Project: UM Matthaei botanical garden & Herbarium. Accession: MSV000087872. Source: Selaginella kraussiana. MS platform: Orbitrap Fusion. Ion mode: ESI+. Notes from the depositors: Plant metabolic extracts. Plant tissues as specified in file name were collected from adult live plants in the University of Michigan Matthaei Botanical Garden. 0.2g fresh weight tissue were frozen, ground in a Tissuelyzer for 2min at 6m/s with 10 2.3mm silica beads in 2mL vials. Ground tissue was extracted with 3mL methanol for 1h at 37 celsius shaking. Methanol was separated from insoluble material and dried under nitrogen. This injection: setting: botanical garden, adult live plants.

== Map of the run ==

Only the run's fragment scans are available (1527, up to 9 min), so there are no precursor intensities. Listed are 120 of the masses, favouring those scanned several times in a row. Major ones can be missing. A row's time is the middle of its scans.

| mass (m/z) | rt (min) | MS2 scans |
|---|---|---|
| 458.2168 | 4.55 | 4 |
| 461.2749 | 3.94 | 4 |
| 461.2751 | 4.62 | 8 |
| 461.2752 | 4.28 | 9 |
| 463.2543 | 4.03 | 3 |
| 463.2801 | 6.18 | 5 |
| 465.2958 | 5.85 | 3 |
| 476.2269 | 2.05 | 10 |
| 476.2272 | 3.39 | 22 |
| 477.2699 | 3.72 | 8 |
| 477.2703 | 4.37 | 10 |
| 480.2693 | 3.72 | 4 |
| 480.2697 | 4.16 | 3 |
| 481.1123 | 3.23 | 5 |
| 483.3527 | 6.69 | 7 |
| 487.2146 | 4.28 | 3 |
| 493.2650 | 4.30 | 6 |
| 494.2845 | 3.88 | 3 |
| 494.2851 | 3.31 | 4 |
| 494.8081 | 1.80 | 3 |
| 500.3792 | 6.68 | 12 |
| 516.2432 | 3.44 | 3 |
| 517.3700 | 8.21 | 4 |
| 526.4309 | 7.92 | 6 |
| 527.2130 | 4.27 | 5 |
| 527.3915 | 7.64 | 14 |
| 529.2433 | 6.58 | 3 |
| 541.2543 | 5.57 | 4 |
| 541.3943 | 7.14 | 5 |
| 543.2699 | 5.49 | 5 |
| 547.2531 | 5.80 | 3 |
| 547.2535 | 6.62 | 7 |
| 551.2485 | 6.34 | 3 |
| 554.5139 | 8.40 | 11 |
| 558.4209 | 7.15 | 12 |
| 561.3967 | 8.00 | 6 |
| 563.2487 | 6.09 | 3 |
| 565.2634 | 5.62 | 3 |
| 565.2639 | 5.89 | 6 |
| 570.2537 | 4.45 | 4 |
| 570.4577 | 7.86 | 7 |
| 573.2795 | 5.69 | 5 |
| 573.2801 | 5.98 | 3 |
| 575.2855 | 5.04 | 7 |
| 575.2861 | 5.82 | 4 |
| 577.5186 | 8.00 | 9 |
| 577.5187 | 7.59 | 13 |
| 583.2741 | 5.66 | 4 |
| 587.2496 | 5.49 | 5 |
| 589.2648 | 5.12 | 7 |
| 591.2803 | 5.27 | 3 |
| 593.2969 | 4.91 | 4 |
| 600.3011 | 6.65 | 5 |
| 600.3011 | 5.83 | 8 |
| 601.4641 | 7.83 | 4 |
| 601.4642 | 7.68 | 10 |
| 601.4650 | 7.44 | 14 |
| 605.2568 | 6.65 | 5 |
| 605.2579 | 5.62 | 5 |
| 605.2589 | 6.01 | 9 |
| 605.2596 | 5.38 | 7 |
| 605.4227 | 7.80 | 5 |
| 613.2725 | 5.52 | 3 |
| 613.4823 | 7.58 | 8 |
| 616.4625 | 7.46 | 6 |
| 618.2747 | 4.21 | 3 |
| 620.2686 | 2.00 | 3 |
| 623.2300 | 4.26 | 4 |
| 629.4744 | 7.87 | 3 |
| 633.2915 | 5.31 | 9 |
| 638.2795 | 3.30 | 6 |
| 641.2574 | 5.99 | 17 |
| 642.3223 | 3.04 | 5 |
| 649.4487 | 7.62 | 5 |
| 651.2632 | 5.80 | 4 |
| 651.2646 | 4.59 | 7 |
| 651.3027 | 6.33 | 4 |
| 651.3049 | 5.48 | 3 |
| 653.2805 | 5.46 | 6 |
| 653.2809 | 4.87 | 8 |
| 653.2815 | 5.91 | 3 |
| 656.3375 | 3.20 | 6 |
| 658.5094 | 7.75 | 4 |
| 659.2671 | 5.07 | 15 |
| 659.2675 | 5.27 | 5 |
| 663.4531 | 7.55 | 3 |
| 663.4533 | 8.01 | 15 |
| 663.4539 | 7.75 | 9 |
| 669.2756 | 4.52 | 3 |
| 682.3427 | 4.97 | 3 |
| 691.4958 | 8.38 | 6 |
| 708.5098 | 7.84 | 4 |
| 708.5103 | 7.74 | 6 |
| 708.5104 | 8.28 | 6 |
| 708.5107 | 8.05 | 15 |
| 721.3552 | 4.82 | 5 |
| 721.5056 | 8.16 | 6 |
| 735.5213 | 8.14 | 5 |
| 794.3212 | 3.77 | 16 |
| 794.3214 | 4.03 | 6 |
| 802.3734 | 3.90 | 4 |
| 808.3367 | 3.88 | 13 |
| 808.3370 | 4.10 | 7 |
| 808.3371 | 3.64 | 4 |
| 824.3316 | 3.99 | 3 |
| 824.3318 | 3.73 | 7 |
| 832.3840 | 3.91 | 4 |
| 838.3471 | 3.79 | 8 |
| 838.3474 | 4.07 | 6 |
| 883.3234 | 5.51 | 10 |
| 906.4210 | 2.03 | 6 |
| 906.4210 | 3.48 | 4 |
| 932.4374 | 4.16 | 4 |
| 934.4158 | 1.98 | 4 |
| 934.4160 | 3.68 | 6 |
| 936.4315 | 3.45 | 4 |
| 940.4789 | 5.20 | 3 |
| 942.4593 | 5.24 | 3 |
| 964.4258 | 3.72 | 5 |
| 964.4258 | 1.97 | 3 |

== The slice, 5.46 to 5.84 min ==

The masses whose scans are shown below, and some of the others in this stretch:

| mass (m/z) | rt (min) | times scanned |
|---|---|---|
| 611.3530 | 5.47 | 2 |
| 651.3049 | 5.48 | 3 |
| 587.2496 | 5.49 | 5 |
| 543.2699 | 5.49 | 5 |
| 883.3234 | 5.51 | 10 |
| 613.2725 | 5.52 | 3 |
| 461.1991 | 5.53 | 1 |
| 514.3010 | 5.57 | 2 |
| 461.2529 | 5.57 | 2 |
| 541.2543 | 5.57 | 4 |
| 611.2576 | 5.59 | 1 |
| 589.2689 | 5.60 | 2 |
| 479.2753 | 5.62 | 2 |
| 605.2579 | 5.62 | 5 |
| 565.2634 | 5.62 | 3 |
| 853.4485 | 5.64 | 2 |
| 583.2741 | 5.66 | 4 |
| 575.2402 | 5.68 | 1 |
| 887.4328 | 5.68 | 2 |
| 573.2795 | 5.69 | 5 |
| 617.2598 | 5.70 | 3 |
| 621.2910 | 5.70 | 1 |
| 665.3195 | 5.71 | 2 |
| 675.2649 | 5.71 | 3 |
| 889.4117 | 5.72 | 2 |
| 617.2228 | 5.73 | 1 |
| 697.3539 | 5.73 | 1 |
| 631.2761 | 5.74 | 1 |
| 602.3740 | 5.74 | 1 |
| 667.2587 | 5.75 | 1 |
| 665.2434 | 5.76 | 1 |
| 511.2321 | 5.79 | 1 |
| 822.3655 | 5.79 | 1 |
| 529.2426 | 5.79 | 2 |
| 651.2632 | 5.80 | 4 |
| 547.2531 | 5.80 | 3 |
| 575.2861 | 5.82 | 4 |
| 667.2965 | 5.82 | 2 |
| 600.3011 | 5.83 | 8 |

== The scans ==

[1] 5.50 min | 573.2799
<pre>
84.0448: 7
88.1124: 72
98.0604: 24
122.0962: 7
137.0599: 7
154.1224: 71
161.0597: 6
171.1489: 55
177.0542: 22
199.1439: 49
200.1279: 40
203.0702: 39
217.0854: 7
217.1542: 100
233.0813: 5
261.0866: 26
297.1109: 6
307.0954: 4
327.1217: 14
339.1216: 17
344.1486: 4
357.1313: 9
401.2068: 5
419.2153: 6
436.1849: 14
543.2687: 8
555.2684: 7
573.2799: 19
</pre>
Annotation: Candidate ion formulas, none certain: C30H41N2O9+ 0.36. Fragments with one fitting formula: 122.0962 C8H12N+, 98.0604 C5H8NO+, 88.1124 C5H14N+, 84.0448 C4H6NO+.

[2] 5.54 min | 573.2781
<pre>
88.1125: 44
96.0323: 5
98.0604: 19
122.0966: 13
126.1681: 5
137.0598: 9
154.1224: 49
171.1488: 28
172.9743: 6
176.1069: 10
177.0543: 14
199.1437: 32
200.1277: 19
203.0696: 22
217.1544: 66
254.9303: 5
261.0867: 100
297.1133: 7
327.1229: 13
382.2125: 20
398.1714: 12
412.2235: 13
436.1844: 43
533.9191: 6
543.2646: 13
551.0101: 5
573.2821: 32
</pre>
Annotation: Fragments with one fitting formula: 122.0966 C8H12N+, 98.0604 C5H8NO+, 88.1125 C5H14N+.

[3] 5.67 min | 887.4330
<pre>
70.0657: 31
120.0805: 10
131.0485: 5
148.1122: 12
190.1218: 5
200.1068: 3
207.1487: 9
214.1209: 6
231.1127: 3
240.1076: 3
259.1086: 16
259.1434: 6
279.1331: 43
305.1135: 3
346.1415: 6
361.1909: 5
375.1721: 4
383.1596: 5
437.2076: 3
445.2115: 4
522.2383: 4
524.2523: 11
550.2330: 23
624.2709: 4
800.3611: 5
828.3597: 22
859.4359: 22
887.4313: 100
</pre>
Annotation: Losses from the precursor: CO to 859.4359, C3H9N to 828.3597. Fragments with one fitting formula: 148.1122 C10H14N+, 120.0805 C8H10N+, 70.0657 C4H8N+. Often a marker: 120.0805 (phenylalanine immonium), 70.0657 (proline immonium); isomers are possible.

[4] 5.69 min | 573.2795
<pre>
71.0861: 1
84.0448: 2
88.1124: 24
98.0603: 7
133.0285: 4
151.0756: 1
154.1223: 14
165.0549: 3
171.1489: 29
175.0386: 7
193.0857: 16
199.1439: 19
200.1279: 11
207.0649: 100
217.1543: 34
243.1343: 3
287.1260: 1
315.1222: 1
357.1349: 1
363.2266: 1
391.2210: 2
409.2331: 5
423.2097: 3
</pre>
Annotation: Candidate ion formulas, none certain: C30H41N2O9+ 0.09. Fragments with one fitting formula: 98.0603 C5H8NO+, 88.1124 C5H14N+.

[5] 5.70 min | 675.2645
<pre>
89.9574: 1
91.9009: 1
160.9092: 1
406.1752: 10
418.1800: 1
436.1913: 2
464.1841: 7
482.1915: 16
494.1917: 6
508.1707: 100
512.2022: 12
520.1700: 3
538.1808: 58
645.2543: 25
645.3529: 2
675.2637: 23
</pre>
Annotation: Ion C35H39N4O10+, likely [M+H]+ of C35H38N4O10; structure open. A better scan would help confirm this.
Fragment ions: 406.1752 C23H24N3O4+; 482.1915 C25H28N3O7+ (loss of C10H11NO3); 494.1917 C26H28N3O7+ (loss of C9H11NO3); 508.1707 C26H26N3O8+ (loss of C9H13NO2); 512.2022 C26H30N3O8+ (loss of C9H9NO2); 538.1808 C27H28N3O9+ (loss of C8H11NO); 645.2543 C34H37N4O9+ (loss of CH2O); 675.2637 C35H39N4O10+ (precursor)

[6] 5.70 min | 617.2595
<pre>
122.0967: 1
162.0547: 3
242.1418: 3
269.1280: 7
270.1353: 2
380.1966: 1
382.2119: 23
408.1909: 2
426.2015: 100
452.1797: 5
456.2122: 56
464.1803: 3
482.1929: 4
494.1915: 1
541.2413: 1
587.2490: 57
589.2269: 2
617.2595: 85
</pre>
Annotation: Best ion formula, uncertain: C30H42NaO12+. A better scan would help confirm this.
Fragment ions: 382.2119 C22H31NaO4+•; 426.2015 C23H31NaO6+•; 456.2122 C24H33NaO7+•; 587.2490 C29H40NaO11+ (loss of CH2O); 617.2595 C30H42NaO12+ (precursor)

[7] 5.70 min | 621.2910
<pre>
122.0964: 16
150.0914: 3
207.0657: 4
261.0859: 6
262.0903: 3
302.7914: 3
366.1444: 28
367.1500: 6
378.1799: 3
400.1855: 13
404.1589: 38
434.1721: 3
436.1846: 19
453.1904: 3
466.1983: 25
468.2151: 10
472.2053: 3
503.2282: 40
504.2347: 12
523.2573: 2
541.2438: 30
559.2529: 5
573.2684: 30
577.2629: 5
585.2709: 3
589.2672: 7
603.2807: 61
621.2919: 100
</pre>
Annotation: Best ion formula, uncertain: C30H46NaO12+. A better scan would help confirm this.
Fragment ions: 207.0657 C11H11O4+; 400.1855 C21H29NaO6+•; 466.1983 C27H30O7+•; 468.2151 C27H32O7+•; 573.2684 C29H42NaO10+ (loss of CH4O2); 603.2807 C30H44NaO11+ (loss of H2O); 621.2919 C30H46NaO12+ (precursor)

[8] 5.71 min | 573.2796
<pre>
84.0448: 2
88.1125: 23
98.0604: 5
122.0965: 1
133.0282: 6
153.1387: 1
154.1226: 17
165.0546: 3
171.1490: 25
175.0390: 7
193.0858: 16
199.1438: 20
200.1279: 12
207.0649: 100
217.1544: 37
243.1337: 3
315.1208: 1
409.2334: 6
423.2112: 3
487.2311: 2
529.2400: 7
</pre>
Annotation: Candidate ion formulas, none certain: C30H41N2O9+ 0.13. Fragments with one fitting formula: 98.0604 C5H8NO+, 88.1125 C5H14N+.

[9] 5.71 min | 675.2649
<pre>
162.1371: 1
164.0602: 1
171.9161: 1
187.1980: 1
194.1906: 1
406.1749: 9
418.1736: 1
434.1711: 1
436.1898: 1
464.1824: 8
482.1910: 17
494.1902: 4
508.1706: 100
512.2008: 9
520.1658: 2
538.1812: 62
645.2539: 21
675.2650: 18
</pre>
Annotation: Ion C35H39N4O10+, likely [M+H]+ of C35H38N4O10; structure open. A better scan would help confirm this.
Fragment ions: 406.1749 C23H24N3O4+; 464.1824 C25H26N3O6+; 482.1910 C25H28N3O7+ (loss of C10H11NO3); 508.1706 C26H26N3O8+ (loss of C9H13NO2); 512.2008 C26H30N3O8+ (loss of C9H9NO2); 538.1812 C27H28N3O9+ (loss of C8H11NO); 645.2539 C34H37N4O9+ (loss of CH2O); 675.2650 C35H39N4O10+ (precursor)

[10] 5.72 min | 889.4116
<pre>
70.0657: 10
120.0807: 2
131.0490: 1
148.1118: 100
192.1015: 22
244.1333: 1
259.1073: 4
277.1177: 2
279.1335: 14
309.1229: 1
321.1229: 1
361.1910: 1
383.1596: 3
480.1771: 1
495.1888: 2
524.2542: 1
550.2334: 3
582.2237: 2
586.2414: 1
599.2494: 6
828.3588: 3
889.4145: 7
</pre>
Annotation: Fragments with one fitting formula: 148.1118 C10H14N+, 70.0657 C4H8N+.

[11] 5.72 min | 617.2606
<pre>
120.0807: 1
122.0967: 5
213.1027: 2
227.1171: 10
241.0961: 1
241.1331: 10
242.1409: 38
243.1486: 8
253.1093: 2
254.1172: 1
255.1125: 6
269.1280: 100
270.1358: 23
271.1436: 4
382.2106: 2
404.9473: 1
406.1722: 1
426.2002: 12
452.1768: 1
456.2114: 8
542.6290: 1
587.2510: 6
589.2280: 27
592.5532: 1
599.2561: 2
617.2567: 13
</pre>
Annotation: Best ion formula, uncertain: C30H42NaO12+. A better scan would help confirm this.

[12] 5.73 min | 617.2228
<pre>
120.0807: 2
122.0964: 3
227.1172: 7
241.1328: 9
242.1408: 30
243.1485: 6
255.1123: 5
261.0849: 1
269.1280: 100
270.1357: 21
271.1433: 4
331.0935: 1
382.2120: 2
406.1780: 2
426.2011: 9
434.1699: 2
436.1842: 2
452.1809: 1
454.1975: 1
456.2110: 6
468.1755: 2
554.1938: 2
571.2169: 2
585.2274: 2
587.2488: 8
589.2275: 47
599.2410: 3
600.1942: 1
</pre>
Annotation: Composition C31H37O13+; not identified further. A better scan would help confirm this. Much of the strong signal is not assigned to this ion.

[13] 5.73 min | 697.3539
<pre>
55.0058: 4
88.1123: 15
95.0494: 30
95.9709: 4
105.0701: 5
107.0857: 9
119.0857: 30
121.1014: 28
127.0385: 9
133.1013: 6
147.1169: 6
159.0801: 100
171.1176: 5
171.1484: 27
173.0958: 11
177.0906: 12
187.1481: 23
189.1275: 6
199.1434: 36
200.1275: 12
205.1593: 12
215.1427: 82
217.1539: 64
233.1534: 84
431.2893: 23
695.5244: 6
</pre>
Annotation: Candidate ion formulas, none certain: C34H53N2O13+ 0.12. Fragments with one fitting formula: 171.1176 C13H15+, 147.1169 C11H15+, 133.1013 C10H13+, 121.1014 C9H13+, 119.0857 C9H11+, 107.0857 C8H11+, 95.0494 C6H7O+, 88.1123 C5H14N+.

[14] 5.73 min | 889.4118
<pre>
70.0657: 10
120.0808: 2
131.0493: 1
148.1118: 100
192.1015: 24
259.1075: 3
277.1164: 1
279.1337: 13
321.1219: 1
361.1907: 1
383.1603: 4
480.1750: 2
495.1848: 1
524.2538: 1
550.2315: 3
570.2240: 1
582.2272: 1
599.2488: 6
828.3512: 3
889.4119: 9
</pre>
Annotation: Fragments with one fitting formula: 148.1118 C10H14N+, 70.0657 C4H8N+.

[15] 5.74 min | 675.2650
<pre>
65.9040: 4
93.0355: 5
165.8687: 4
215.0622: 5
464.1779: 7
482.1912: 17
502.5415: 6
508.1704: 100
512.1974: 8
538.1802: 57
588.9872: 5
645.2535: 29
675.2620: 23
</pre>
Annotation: Ion C35H39N4O10+, likely [M+H]+ of C35H38N4O10; structure open. A better scan would help confirm this.
Fragment ions: 482.1912 C25H28N3O7+ (loss of C10H11NO3); 508.1704 C26H26N3O8+ (loss of C9H13NO2); 512.1974 C33H26N3O3+; 538.1802 C27H28N3O9+ (loss of C8H11NO); 645.2535 C34H37N4O9+ (loss of CH2O); 675.2620 C35H39N4O10+ (precursor)

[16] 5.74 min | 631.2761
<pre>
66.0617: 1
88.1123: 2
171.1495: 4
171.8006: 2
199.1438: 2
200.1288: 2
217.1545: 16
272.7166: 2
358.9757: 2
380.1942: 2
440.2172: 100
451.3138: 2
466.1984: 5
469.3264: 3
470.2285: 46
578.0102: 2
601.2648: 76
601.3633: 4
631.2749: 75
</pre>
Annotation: Ion C34H39N4O8+, likely [M+H]+ of C34H38N4O8; structure open. Class: Tetrapyrroles and derivatives. A better scan would help confirm this.
Chance of each structure for C34H38N4O8 [M+H]+: Brassica napus non-fluorescent chlorophyll catabolite 3, C=CC1=C(C)C(Cc2[nH]c(C3c4[nH]c(Cc5[nH]c(C=O)c(C)c5CCO)c(C)c4C(=O)C3C(=O)O)c(CCC(=O)O)c2C)NC1=O (38%); something else (62%)
Fragment ions: 217.1545 C10H21N2O3+; 440.2172 C24H30N3O5+ (loss of C10H9NO3); 466.1984 C25H28N3O6+ (loss of C9H11NO2); 470.2285 C25H32N3O6+ (loss of C9H7NO2); 601.2648 C33H37N4O7+ (loss of CH2O); 631.2749 C34H39N4O8+ (precursor)

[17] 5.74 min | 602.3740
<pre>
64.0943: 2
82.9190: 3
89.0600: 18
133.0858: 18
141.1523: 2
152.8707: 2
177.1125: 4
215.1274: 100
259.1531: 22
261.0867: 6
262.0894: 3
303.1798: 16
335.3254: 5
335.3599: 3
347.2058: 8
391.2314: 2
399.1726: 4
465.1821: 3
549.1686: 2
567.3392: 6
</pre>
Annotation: Ion C27H56NO13+, likely [M+NH4]+ of C27H52O13; structure open.
Chance of each structure for C27H52O13 [M+NH4]+: O=C(O)CCCCCCCC(=O)OCCOCCOCCOCCOCCOCCOCCOCCOCCO (in silico) (15%); O=C(CCCCCCCC(=O)OCCOCCOCCOCCOCCO)OCCOCCOCCOCCO (in silico) (7%); something else (78%)
Fragment ions: 89.0600 C4H9O2+; 133.0858 C6H13O3+; 215.1274 C11H19O4+; 259.1531 C13H23O5+; 303.1798 C15H27O6+; 567.3392 C27H51O12+ (loss of H2O + NH3)

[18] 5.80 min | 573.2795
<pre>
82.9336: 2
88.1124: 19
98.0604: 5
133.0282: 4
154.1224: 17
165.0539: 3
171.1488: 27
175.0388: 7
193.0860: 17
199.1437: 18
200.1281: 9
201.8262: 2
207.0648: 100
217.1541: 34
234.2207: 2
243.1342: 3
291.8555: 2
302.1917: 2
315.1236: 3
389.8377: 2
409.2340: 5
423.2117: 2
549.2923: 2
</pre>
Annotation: Fragments with one fitting formula: 98.0604 C5H8NO+, 88.1124 C5H14N+.

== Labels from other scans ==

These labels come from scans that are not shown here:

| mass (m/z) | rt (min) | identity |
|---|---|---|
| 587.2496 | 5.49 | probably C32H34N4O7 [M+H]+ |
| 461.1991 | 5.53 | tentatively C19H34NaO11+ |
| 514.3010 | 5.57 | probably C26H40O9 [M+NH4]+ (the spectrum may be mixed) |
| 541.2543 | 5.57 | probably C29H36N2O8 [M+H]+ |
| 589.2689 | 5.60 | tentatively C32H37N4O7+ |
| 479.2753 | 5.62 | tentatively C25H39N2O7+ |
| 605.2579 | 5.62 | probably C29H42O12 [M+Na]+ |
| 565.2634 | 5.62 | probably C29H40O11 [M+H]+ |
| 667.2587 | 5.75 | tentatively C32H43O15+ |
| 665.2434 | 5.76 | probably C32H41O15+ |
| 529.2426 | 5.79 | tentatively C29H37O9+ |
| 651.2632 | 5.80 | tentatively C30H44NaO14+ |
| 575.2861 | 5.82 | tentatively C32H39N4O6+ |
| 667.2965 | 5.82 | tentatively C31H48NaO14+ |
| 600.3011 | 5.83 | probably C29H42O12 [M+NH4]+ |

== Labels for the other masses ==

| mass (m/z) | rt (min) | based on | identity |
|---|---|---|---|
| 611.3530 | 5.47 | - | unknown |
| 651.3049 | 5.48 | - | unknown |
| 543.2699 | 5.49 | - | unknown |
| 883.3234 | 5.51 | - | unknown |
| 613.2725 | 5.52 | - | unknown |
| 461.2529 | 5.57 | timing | probably [M+H-2H2O]+ of the molecule that gives 514.3010 (C26H40O9) |
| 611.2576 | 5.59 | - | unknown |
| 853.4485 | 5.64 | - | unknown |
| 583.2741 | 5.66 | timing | probably [M+H]+ of the molecule that gives 605.2579 (C29H42O12) |
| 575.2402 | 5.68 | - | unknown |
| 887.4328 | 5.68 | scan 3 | unknown |
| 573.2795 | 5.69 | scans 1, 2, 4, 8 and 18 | unknown |
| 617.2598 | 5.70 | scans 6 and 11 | tentatively C30H42NaO12+ |
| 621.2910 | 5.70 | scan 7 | tentatively C30H46NaO12+ |
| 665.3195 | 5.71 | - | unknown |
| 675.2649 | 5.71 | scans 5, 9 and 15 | probably C35H38N4O10 [M+H]+ |
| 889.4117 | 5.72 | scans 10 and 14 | unknown |
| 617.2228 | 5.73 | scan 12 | probably C31H37O13+ (the spectrum may be mixed) |
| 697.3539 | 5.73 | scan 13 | unknown |
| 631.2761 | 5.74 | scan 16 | probably C34H38N4O8 [M+H]+ |
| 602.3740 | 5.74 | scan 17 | probably C27H52O13 [M+NH4]+ |
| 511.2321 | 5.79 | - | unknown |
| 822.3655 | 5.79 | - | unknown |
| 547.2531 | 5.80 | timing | probably [M+H-2H2O]+ of the molecule that gives 600.3011 (C29H42O12) |

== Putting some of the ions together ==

- At 5.57 min, 2 masses probably come from one molecule, C26H40O9: 514.3010 [M+NH4]+ and 461.2529 [M+H-2H2O]+.
- At 5.62 min, 2 masses probably come from one molecule, C29H42O12: 605.2579 [M+Na]+ and 583.2741 [M+H]+.
- At 5.83 min, 2 masses probably come from one molecule, C29H42O12: 600.3011 [M+NH4]+ and 547.2531 [M+H-2H2O]+.